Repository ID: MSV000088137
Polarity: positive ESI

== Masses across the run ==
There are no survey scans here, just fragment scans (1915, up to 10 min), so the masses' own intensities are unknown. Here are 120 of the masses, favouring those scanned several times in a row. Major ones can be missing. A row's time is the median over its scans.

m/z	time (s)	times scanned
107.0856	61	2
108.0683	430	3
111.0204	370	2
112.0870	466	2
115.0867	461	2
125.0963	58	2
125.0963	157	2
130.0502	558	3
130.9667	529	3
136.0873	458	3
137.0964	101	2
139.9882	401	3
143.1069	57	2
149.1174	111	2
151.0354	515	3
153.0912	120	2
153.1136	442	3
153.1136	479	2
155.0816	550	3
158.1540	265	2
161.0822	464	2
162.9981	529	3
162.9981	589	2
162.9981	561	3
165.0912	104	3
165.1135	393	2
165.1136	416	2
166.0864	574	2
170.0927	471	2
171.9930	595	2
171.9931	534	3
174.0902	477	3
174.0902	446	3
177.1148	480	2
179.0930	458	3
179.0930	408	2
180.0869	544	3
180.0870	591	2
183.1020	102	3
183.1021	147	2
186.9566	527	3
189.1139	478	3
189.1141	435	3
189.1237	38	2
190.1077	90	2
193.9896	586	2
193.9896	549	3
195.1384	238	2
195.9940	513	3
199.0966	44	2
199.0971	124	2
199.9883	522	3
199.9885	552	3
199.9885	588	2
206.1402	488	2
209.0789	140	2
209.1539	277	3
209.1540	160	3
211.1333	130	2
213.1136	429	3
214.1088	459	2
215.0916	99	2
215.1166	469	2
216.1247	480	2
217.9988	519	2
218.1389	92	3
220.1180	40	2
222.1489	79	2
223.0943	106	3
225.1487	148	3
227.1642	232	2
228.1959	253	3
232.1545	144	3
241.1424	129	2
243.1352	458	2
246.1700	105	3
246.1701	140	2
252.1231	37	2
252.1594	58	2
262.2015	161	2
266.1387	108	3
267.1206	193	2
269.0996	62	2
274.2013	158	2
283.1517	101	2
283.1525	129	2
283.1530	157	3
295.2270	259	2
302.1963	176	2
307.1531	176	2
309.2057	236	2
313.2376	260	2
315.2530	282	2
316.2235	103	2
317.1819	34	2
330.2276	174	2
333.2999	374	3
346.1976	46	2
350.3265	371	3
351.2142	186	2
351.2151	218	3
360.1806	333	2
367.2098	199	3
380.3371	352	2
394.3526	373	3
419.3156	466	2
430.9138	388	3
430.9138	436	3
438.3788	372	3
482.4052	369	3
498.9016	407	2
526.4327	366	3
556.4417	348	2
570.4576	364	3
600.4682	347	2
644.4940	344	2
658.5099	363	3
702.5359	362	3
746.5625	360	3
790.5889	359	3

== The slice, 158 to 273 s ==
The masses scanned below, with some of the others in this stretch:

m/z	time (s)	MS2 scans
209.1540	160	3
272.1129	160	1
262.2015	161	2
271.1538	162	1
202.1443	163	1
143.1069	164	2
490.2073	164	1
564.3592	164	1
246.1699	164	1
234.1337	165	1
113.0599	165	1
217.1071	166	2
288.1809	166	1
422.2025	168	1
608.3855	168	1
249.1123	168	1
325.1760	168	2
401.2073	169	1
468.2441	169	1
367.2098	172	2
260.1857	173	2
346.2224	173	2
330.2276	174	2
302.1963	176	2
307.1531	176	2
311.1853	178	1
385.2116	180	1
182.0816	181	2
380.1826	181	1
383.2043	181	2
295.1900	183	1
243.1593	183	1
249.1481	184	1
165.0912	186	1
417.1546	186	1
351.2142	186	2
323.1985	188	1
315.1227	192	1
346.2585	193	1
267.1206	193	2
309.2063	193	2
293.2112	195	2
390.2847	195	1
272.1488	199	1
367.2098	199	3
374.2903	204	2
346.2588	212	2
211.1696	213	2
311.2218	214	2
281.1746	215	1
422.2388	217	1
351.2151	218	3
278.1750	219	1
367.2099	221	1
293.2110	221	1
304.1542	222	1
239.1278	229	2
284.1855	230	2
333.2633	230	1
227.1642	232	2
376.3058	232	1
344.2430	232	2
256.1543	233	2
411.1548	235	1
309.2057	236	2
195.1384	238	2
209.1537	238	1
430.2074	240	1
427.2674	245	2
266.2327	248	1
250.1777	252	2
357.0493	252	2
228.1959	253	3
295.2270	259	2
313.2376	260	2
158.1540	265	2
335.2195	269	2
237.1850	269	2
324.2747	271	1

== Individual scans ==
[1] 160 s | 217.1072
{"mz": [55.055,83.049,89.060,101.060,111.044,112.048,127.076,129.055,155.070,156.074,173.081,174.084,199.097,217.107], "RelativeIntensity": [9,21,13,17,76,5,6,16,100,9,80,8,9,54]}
The ion is C10H17O5+. Estimated probability 0.99.
Fragment ions:
217.107 = C10H17O5+ (precursor)
199.097 = C10H15O4+ (loss of H2O)
173.081 = C8H13O4+ (loss of C2H4O)
155.070 = C8H11O3+ (loss of C2H6O2)
129.055 = C6H9O3+ (loss of C4H8O2)
127.076 = C7H11O2+ (loss of C3H6O3)
111.044 = C6H7O2+
101.060 = C5H9O2+
89.060 = C4H9O2+
83.049 = C5H7O+
55.055 = C4H7+

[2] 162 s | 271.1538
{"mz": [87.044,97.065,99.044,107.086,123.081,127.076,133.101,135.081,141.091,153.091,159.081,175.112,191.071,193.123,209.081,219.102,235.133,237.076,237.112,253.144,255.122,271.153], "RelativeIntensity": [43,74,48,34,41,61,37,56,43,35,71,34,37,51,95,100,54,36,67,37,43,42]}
Precursor ion composition C14H23O5+; no structure assigned.
Fragment ions:
271.153 = C14H23O5+ (precursor)
255.122 = C13H19O5+ (loss of CH4)
253.144 = C14H21O4+ (loss of H2O)
237.112 = C13H17O4+
235.133 = C14H19O3+ (loss of 2 H2O)
219.102 = C13H15O3+
209.081 = C11H13O4+
193.123 = C12H17O2+ (loss of C2H6O3)
191.071 = C11H11O3+
175.112 = C12H15O+
159.081 = C11H11O+
153.091 = C9H13O2+
141.091 = C8H13O2+
135.081 = C9H11O+
133.101 = C10H13+
127.076 = C7H11O2+
123.081 = C8H11O+
107.086 = C8H11+
99.044 = C5H7O2+
97.065 = C6H9O+
87.044 = C4H7O2+

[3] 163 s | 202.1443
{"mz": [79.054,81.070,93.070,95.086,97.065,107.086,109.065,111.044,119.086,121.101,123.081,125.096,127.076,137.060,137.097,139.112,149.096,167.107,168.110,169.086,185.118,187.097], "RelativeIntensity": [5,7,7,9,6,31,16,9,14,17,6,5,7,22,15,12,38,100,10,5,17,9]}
Likely formula C10H16O3 ([M+NH4]+, ion C10H20NO3+). Estimated probability 0.96.
Fragment ions:
185.118 = C10H17O3+ (loss of NH3)
167.107 = C10H15O2+ (loss of H2O + NH3)
149.096 = C10H13O+ (loss of 2 H2O + NH3)
139.112 = C9H15O+ (loss of CH5NO2)
137.097 = C9H13O+
127.076 = C7H11O2+ (loss of C3H9NO)
125.096 = C8H13O+ (loss of C2H7NO2)
123.081 = C8H11O+
121.101 = C9H13+
119.086 = C9H11+
111.044 = C6H7O2+
109.065 = C7H9O+
107.086 = C8H11+
97.065 = C6H9O+
95.086 = C7H11+
93.070 = C7H9+
81.070 = C6H9+
79.054 = C6H7+

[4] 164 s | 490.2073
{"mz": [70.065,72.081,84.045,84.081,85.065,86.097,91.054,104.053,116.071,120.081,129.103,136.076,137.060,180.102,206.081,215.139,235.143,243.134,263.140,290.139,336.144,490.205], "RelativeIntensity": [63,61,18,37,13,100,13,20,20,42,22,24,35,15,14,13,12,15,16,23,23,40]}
Fragments with one fitting formula: 137.060 C8H9O2+, 136.076 C8H10NO+, 129.103 C6H13N2O+, 120.081 C8H10N+, 116.071 C5H10NO2+, 91.054 C7H7+, 86.097 C5H12N+, 85.065 C5H9O+, 84.081 C5H10N+, 84.045 C4H6NO+, 72.081 C4H10N+, 70.065 C4H8N+.

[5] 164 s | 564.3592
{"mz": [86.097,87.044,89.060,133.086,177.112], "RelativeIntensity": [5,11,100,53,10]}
[M+NH4]+ of C24H50O13. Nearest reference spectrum dodecaethylene glycol, OCCOCCOCCOCCOCCOCCOCCOCCOCCOCCOCCOCCO; the fit is partial, so an isomer is as likely. Belongs to Organic oxygen compounds / Organooxygen compounds.
Fragment ions:
177.112 = C8H17O4+
133.086 = C6H13O3+
89.060 = C4H9O2+
87.044 = C4H7O2+

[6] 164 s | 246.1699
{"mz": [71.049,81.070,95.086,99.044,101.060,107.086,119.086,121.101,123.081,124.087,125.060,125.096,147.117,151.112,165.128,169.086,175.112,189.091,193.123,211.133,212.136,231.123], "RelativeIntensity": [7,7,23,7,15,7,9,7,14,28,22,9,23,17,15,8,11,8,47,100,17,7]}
Likely formula C12H20O4 ([M+NH4]+, ion C12H24NO4+). Estimated probability 0.98.
Fragment ions:
211.133 = C12H19O3+ (loss of H2O + NH3)
193.123 = C12H17O2+ (loss of 2 H2O + NH3)
175.112 = C12H15O+
169.086 = C9H13O3+
165.128 = C11H17O+
151.112 = C10H15O+
147.117 = C11H15+
125.096 = C8H13O+
125.060 = C7H9O2+
123.081 = C8H11O+
121.101 = C9H13+
119.086 = C9H11+
107.086 = C8H11+
101.060 = C5H9O2+
99.044 = C5H7O2+
95.086 = C7H11+
81.070 = C6H9+
71.049 = C4H7O+

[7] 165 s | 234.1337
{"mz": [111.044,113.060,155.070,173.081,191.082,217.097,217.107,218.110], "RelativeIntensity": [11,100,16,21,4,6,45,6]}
The ion is C10H20NO5+. Estimated probability 1.00.
Fragment ions:
217.107 = C10H17O5+ (loss of NH3)
173.081 = C8H13O4+ (loss of C2H7NO)
155.070 = C8H11O3+
113.060 = C6H9O2+
111.044 = C6H7O2+

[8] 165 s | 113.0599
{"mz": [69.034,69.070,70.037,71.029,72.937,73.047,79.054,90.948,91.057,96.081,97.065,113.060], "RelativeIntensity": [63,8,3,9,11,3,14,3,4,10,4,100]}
The ion is C6H9O2+. Possibly formed in the source. Estimated probability 1.00.
Fragment ions:
113.060 = C6H9O2+ (precursor)
69.070 = C5H9+ (loss of CO2)
69.034 = C4H5O+ (loss of C2H4O)

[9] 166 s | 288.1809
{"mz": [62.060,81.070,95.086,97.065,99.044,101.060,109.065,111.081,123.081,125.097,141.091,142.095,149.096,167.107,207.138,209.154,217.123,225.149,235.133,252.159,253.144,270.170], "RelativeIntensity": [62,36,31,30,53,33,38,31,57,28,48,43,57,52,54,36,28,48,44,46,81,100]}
The ion is C14H26NO5+. Estimated probability 0.99.
Fragment ions:
270.170 = C14H24NO4+ (loss of H2O)
253.144 = C14H21O4+ (loss of H2O + NH3)
252.159 = C14H22NO3+ (loss of 2 H2O)
235.133 = C14H19O3+ (loss of 2 H2O + NH3)
225.149 = C13H21O3+ (loss of CH5NO2)
217.123 = C14H17O2+
209.154 = C13H21O2+ (loss of CH5NO3)
207.138 = C13H19O2+
167.107 = C10H15O2+
149.096 = C10H13O+
141.091 = C8H13O2+
125.097 = C8H13O+
123.081 = C8H11O+
111.081 = C7H11O+
109.065 = C7H9O+
101.060 = C5H9O2+
99.044 = C5H7O2+
97.065 = C6H9O+
95.086 = C7H11+
81.070 = C6H9+
62.060 = C2H8NO+

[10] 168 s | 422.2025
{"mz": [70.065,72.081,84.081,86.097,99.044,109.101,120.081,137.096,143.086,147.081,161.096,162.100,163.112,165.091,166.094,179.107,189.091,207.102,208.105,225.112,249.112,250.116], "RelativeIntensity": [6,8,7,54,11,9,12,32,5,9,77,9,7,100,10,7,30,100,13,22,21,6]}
The ion is C18H32NO10+. Estimated probability 0.99.
Fragment ions:
225.112 = C12H17O4+
207.102 = C12H15O3+
189.091 = C12H13O2+
179.107 = C11H15O2+
165.091 = C10H13O2+
163.112 = C11H15O+
161.096 = C11H13O+
147.081 = C10H11O+
143.086 = C11H11+
137.096 = C9H13O+
109.101 = C8H13+
99.044 = C5H7O2+

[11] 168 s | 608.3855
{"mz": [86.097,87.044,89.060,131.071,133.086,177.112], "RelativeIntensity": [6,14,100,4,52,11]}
The ion is C26H58NO14+. Estimated probability 0.99. Class: Organooxygen compounds.
Fragment ions:
177.112 = C8H17O4+
133.086 = C6H13O3+
131.071 = C6H11O3+
89.060 = C4H9O2+
87.044 = C4H7O2+

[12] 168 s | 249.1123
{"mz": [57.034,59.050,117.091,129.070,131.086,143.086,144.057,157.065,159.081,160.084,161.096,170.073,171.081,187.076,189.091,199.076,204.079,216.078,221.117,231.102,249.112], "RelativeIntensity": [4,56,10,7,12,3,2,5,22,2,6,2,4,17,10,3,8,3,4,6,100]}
The ion is C14H17O4+. Estimated probability 1.00.
Fragment ions:
249.112 = C14H17O4+ (precursor)
231.102 = C14H15O3+ (loss of H2O)
221.117 = C13H17O3+ (loss of CO)
204.079 = C12H12O3+•
199.076 = C13H11O2+
189.091 = C12H13O2+ (loss of C2H4O2)
187.076 = C12H11O2+ (loss of C2H6O2)
171.081 = C12H11O+ (loss of C2H6O3)
161.096 = C11H13O+ (loss of C3H4O3)
159.081 = C11H11O+ (loss of C3H6O3)
157.065 = C11H9O+ (loss of C3H8O3)
143.086 = C11H11+
131.086 = C10H11+
129.070 = C10H9+
117.091 = C6H13O2+
59.050 = C3H7O+
57.034 = C3H5O+

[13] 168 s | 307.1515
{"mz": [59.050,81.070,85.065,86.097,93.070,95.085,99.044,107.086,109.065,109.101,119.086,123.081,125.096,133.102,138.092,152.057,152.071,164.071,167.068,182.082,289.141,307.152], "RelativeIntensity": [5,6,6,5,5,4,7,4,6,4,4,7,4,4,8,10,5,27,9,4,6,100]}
Level 4: C13H18N6O3 | [M+H]+.
Fragment ions:
307.152 = C13H19N6O3+ (precursor)
289.141 = C13H17N6O2+ (loss of H2O)
182.082 = C9H12NO3+
164.071 = C9H10NO2+
152.071 = C8H10NO2+
152.057 = C5H6N5O+
138.092 = C8H12NO+
125.096 = C8H13O+
123.081 = C8H11O+
119.086 = C9H11+
109.101 = C8H13+
109.065 = C7H9O+
107.086 = C8H11+
99.044 = C5H7O2+
95.085 = C7H11+
93.070 = C7H9+
86.097 = C5H12N+
85.065 = C5H9O+
81.070 = C6H9+
59.050 = C3H7O+

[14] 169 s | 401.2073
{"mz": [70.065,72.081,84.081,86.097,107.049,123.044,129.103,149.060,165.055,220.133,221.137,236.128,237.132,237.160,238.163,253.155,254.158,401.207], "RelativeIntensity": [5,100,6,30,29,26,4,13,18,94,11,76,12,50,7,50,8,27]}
Likely formula C22H28N2O5 ([M+H]+, ion C22H29N2O5+). Estimated probability 0.97. Class: Phenols.
Fragment ions:
401.207 = C22H29N2O5+ (precursor)
253.155 = C13H21N2O3+
237.160 = C13H21N2O2+
236.128 = C13H18NO3+
220.133 = C13H18NO2+
165.055 = C9H9O3+
149.060 = C9H9O2+
129.103 = C6H13N2O+
123.044 = C7H7O2+
107.049 = C7H7O+
86.097 = C5H12N+
84.081 = C5H10N+
72.081 = C4H10N+
70.065 = C4H8N+
Possible structures for C22H28N2O5 [M+H]+ (probability):
O=C(CCc1ccc(O)cc1)NCCCCNC(=O)CCc1ccc(O)c(O)c1 (in silico) (21%)
something else (79%)

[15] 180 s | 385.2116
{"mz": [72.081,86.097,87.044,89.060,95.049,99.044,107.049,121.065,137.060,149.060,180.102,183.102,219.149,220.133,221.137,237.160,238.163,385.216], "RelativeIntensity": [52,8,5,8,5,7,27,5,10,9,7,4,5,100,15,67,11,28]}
The ion is C22H29N2O4+. Estimated probability 0.98.
Fragment ions:
385.216 = C22H29N2O4+ (precursor)
237.160 = C13H21N2O2+
220.133 = C13H18NO2+
219.149 = C13H19N2O+
183.102 = C10H15O3+
180.102 = C10H14NO2+
149.060 = C9H9O2+
137.060 = C8H9O2+
121.065 = C8H9O+
107.049 = C7H7O+
99.044 = C5H7O2+
95.049 = C6H7O+
87.044 = C4H7O2+
86.097 = C5H12N+
72.081 = C4H10N+

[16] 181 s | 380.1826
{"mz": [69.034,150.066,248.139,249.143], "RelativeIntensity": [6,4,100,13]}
Likely CCCCCC(=O)Cc1cnc2ccn(C3OC(CO)C(O)C3O)c(=O)n12 (C18H25N3O6, [M+H]+). Estimated probability 0.72. Class: Pyrimidine nucleosides.
Fragment ions:
248.139 = C13H18N3O2+ (piece *n1ccc2ncc(CC(=O)CCCCC)n2c1=O)
150.066 = C7H8N3O+
69.034 = C4H5O+
Possible structures for C18H25N3O6 [M+H]+ (probability):
CCCCCC(=O)Cc1cnc2ccn(C3OC(CO)C(O)C3O)c(=O)n12 (72%)
something else (28%)

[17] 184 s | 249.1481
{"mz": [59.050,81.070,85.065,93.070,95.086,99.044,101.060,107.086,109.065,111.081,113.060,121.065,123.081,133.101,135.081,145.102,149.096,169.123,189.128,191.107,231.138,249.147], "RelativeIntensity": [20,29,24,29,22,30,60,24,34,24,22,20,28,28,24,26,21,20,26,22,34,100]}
The ion is C15H21O3+. Estimated probability 1.00.
Fragment ions:
249.147 = C15H21O3+ (precursor)
231.138 = C15H19O2+ (loss of H2O)
191.107 = C12H15O2+ (loss of C3H6O)
189.128 = C13H17O+ (loss of C2H4O2)
169.123 = C10H17O2+ (loss of C5H4O)
149.096 = C10H13O+
145.102 = C11H13+
135.081 = C9H11O+
133.101 = C10H13+
123.081 = C8H11O+
121.065 = C8H9O+
113.060 = C6H9O2+
111.081 = C7H11O+
109.065 = C7H9O+
107.086 = C8H11+
101.060 = C5H9O2+
99.044 = C5H7O2+
95.086 = C7H11+
93.070 = C7H9+
85.065 = C5H9O+
81.070 = C6H9+
59.050 = C3H7O+

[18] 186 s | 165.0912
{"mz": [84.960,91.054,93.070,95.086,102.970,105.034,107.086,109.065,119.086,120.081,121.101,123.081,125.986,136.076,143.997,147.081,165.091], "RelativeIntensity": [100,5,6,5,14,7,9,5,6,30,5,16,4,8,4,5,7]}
Losses from the precursor: C2H2O to 123.081. Fragments with one fitting formula: 136.076 C8H10NO+, 123.081 C8H11O+, 120.081 C8H10N+, 119.086 C9H11+, 109.065 C7H9O+, 107.086 C8H11+, 95.086 C7H11+, 93.070 C7H9+.

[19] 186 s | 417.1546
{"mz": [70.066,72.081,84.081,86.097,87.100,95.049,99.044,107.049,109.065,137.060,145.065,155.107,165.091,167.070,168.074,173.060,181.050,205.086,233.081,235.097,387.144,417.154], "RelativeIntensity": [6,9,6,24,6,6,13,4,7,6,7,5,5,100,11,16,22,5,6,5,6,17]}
Fragments with one fitting formula: 137.060 C8H9O2+, 109.065 C7H9O+, 99.044 C5H7O2+, 95.049 C6H7O+, 86.097 C5H12N+, 84.081 C5H10N+, 72.081 C4H10N+, 70.066 C4H8N+.

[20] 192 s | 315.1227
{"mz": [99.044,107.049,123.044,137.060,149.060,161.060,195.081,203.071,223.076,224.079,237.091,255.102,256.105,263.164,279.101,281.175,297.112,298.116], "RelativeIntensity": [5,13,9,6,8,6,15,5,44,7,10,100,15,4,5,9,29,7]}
The ion is C18H19O5+. Estimated probability 1.00.
Fragment ions:
297.112 = C18H17O4+ (loss of H2O)
279.101 = C18H15O3+ (loss of 2 H2O)
255.102 = C16H15O3+ (loss of C2H4O2)
237.091 = C16H13O2+ (loss of C2H6O3)
223.076 = C15H11O2+ (loss of C3H8O3)
203.071 = C12H11O3+
195.081 = C14H11O+
161.060 = C10H9O2+
149.060 = C9H9O2+
137.060 = C8H9O2+
123.044 = C7H7O2+
107.049 = C7H7O+
99.044 = C5H7O2+

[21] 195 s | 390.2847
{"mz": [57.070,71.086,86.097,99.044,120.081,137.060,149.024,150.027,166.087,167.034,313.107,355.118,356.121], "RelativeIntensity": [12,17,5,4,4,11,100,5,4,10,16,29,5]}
The ion is C20H40NO6+. Estimated probability 0.93.
Fragment ions:
167.034 = C8H7O4+
166.087 = C9H12NO2+
149.024 = C8H5O3+
137.060 = C8H9O2+
99.044 = C5H7O2+
71.086 = C5H11+
57.070 = C4H9+

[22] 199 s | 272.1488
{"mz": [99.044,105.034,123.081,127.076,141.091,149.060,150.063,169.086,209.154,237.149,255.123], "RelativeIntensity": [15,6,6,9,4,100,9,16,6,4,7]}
[M+NH4]+ of C13H18O5; best candidate, uncertain: 2-[2-(2-hydroxyethoxy)ethoxy]ethyl benzoate, O=C(OCCOCCOCCO)c1ccccc1. Estimated probability 0.57. Class: Benzene and substituted derivatives.
Fragment ions:
255.123 = C13H19O5+ (loss of NH3)
169.086 = C9H13O3+
149.060 = C9H9O2+
141.091 = C8H13O2+
127.076 = C7H11O2+
123.081 = C8H11O+
105.034 = C7H5O+
99.044 = C5H7O2+
Possible structures for C13H18O5 [M+NH4]+ (probability):
2-[2-(2-hydroxyethoxy)ethoxy]ethyl benzoate, O=C(OCCOCCOCCO)c1ccccc1 (57%)
something else (43%)

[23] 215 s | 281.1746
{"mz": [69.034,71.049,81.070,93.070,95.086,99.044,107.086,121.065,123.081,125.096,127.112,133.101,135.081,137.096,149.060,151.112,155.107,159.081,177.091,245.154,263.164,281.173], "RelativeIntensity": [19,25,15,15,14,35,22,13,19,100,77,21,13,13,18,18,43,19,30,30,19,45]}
The ion is C16H25O4+. Estimated probability 0.99.
Fragment ions:
281.173 = C16H25O4+ (precursor)
263.164 = C16H23O3+ (loss of H2O)
245.154 = C16H21O2+ (loss of 2 H2O)
177.091 = C11H13O2+
155.107 = C9H15O2+
151.112 = C10H15O+
149.060 = C9H9O2+
137.096 = C9H13O+
135.081 = C9H11O+
133.101 = C10H13+
127.112 = C8H15O+
125.096 = C8H13O+
123.081 = C8H11O+
121.065 = C8H9O+
107.086 = C8H11+
99.044 = C5H7O2+
95.086 = C7H11+
93.070 = C7H9+
81.070 = C6H9+
71.049 = C4H7O+
69.034 = C4H5O+

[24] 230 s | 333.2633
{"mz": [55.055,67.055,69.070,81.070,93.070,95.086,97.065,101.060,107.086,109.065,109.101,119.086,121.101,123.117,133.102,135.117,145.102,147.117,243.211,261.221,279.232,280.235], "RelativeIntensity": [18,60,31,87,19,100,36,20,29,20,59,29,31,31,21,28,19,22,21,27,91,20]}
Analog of FA 18:1;O2; mass difference +18.0106, +H2O. Ion formula C18H37O5+. Treat the relationship as a lead only.
Fragment ions:
279.232 = C18H31O2+ (loss of 3 H2O)
147.117 = C11H15+
145.102 = C11H13+
135.117 = C10H15+
123.117 = C9H15+
121.101 = C9H13+
119.086 = C9H11+
109.101 = C8H13+
109.065 = C7H9O+
107.086 = C8H11+
101.060 = C5H9O2+
97.065 = C6H9O+
95.086 = C7H11+
93.070 = C7H9+
81.070 = C6H9+
69.070 = C5H9+
67.055 = C5H7+
55.055 = C4H7+

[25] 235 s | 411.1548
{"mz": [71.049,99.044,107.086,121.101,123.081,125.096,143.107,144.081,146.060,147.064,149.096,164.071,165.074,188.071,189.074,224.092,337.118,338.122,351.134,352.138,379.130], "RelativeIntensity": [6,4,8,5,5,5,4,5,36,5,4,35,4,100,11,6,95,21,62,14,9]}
The ion is C22H23N2O6+. Estimated probability 0.99.
Fragment ions:
379.130 = C21H19N2O5+ (loss of CH4O)
351.134 = C20H19N2O4+ (loss of C2H4O2)
337.118 = C19H17N2O4+ (loss of C3H6O2)
224.092 = C11H14NO4+
188.071 = C11H10NO2+
164.071 = C9H10NO2+
149.096 = C10H13O+
146.060 = C9H8NO+
144.081 = C10H10N+
143.107 = C8H15O2+
125.096 = C8H13O+
123.081 = C8H11O+
121.101 = C9H13+
107.086 = C8H11+
99.044 = C5H7O2+
71.049 = C4H7O+

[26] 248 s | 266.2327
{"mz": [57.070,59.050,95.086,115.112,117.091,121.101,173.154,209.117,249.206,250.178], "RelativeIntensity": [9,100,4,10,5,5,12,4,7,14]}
Likely formula C13H28O4 ([M+NH4]+, ion C13H32NO4+). Estimated probability 0.98. Class: Organooxygen compounds.
Fragment ions:
249.206 = C13H29O4+ (loss of NH3)
173.154 = C10H21O2+
121.101 = C9H13+
117.091 = C6H13O2+
115.112 = C7H15O+
95.086 = C7H11+
59.050 = C3H7O+
57.070 = C4H9+
Possible structures for C13H28O4 [M+NH4]+ (probability):
3-[3-(3-butoxypropoxy)propoxy]propan-1-ol, CCCCOCCCOCCCOCCCO (7%)
Tri(propylene glycol) butyl ether, CCCCOCC(C)OCC(C)OCC(C)O (3%)
something else (90%)

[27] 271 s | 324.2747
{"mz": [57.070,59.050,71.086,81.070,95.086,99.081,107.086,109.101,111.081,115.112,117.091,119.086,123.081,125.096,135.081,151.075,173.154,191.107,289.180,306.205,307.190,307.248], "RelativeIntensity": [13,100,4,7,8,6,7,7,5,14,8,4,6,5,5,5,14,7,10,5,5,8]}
Likely formula C16H34O5 ([M+NH4]+, ion C16H38NO5+). Estimated probability 0.95. Class: Organooxygen compounds.
Fragment ions:
307.248 = C16H35O5+ (loss of NH3)
173.154 = C10H21O2+
135.081 = C9H11O+
125.096 = C8H13O+
123.081 = C8H11O+
119.086 = C9H11+
117.091 = C6H13O2+
115.112 = C7H15O+
111.081 = C7H11O+
109.101 = C8H13+
107.086 = C8H11+
99.081 = C6H11O+
95.086 = C7H11+
81.070 = C6H9+
71.086 = C5H11+
59.050 = C3H7O+
57.070 = C4H9+

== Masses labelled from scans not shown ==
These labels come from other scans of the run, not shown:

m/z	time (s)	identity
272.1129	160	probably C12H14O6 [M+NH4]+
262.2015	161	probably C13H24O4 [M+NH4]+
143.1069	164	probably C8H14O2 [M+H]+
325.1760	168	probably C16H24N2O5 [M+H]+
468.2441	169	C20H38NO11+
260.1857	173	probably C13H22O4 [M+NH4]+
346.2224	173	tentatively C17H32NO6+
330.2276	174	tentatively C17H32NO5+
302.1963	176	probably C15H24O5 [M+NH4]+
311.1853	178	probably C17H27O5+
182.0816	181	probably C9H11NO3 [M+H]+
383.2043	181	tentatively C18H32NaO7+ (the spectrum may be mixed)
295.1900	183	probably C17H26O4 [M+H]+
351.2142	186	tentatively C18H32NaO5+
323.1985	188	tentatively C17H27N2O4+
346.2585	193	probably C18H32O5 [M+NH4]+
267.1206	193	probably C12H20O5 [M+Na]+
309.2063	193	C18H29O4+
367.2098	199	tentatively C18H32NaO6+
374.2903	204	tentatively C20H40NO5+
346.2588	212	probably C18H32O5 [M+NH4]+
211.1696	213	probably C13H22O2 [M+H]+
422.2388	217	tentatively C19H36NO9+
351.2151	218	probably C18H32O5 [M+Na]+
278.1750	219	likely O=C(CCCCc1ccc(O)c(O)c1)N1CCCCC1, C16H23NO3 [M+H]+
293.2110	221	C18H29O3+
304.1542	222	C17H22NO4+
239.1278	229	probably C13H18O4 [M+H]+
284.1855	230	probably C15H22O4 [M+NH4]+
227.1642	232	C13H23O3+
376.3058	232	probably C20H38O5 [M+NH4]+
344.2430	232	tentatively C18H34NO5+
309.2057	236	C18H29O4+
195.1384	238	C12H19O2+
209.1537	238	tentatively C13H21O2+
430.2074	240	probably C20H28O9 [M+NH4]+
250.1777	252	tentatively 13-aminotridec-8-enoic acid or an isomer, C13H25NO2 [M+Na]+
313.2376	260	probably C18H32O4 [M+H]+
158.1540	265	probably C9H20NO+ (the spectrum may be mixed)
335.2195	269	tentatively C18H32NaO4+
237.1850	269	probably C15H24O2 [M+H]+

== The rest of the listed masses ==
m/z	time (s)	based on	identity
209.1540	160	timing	probably [M+H-2H2O]+ of the molecule that gives 262.2015 (C13H24O4)
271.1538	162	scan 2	C14H23O5+
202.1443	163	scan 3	probably C10H16O3 [M+NH4]+
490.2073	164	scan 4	unknown
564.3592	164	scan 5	tentatively dodecaethylene glycol or an isomer, C24H50O13 [M+NH4]+, usually a lab contaminant
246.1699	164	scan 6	probably C12H20O4 [M+NH4]+
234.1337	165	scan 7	C10H20NO5+
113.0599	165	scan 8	C6H9O2+
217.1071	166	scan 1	C10H17O5+
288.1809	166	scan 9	C14H26NO5+
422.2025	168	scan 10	C18H32NO10+
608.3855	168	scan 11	C26H58NO14+
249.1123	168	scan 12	C14H17O4+
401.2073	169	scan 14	probably C22H28N2O5 [M+H]+
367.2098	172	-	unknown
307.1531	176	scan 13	probably C13H18N6O3 [M+H]+
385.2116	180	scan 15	C22H29N2O4+
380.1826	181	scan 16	likely CCCCCC(=O)Cc1cnc2ccn(C3OC(CO)C(O)C3O)c(=O)n12, C18H25N3O6 [M+H]+
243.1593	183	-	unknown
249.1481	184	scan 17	C15H21O3+
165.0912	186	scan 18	unknown
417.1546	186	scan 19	unknown
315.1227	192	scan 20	C18H19O5+
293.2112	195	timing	probably [M+H-2H2O]+ of the molecule that gives 346.2585 (C18H32O5)
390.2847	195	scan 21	C20H40NO6+
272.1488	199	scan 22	tentatively 2-[2-(2-hydroxyethoxy)ethoxy]ethyl benzoate, C13H18O5 [M+NH4]+, usually a lab contaminant
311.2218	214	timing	probably [M+H-H2O]+ of the molecule that gives 346.2588 (C18H32O5)
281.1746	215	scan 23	C16H25O4+
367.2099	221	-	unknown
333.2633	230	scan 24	C18H37O5+
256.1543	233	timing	probably [M+NH4]+ of the molecule that gives 239.1278 (C13H18O4)
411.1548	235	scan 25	C22H23N2O6+
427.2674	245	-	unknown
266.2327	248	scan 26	probably C13H28O4 [M+NH4]+
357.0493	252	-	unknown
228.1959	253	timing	probably [M+H]+ of the molecule that gives 250.1777 (tentatively 13-aminotridec-8-enoic acid or an isomer)
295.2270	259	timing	probably [M+H-H2O]+ of the molecule that gives 313.2376 (C18H32O4)
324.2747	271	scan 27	probably C16H34O5 [M+NH4]+

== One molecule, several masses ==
- At 161 s, 2 masses probably come from one molecule, C13H24O4: 262.2015 [M+NH4]+ and 209.1540 [M+H-2H2O]+.
- At 193 s, 2 masses probably come from one molecule, C18H32O5: 346.2585 [M+NH4]+ and 293.2112 [M+H-2H2O]+.
- At 212 s, 2 masses probably come from one molecule, C18H32O5: 346.2588 [M+NH4]+ and 311.2218 [M+H-H2O]+.
- At 229 s, 2 masses probably come from one molecule, C13H18O4: 239.1278 [M+H]+ and 256.1543 [M+NH4]+.
- At 252 s, 2 masses probably come from one molecule, tentatively 13-aminotridec-8-enoic acid or an isomer (C13H25NO2): 250.1777 [M+Na]+ and 228.1959 [M+H]+.
- At 260 s, 2 masses probably come from one molecule, C18H32O4: 313.2376 [M+H]+ and 295.2270 [M+H-H2O]+.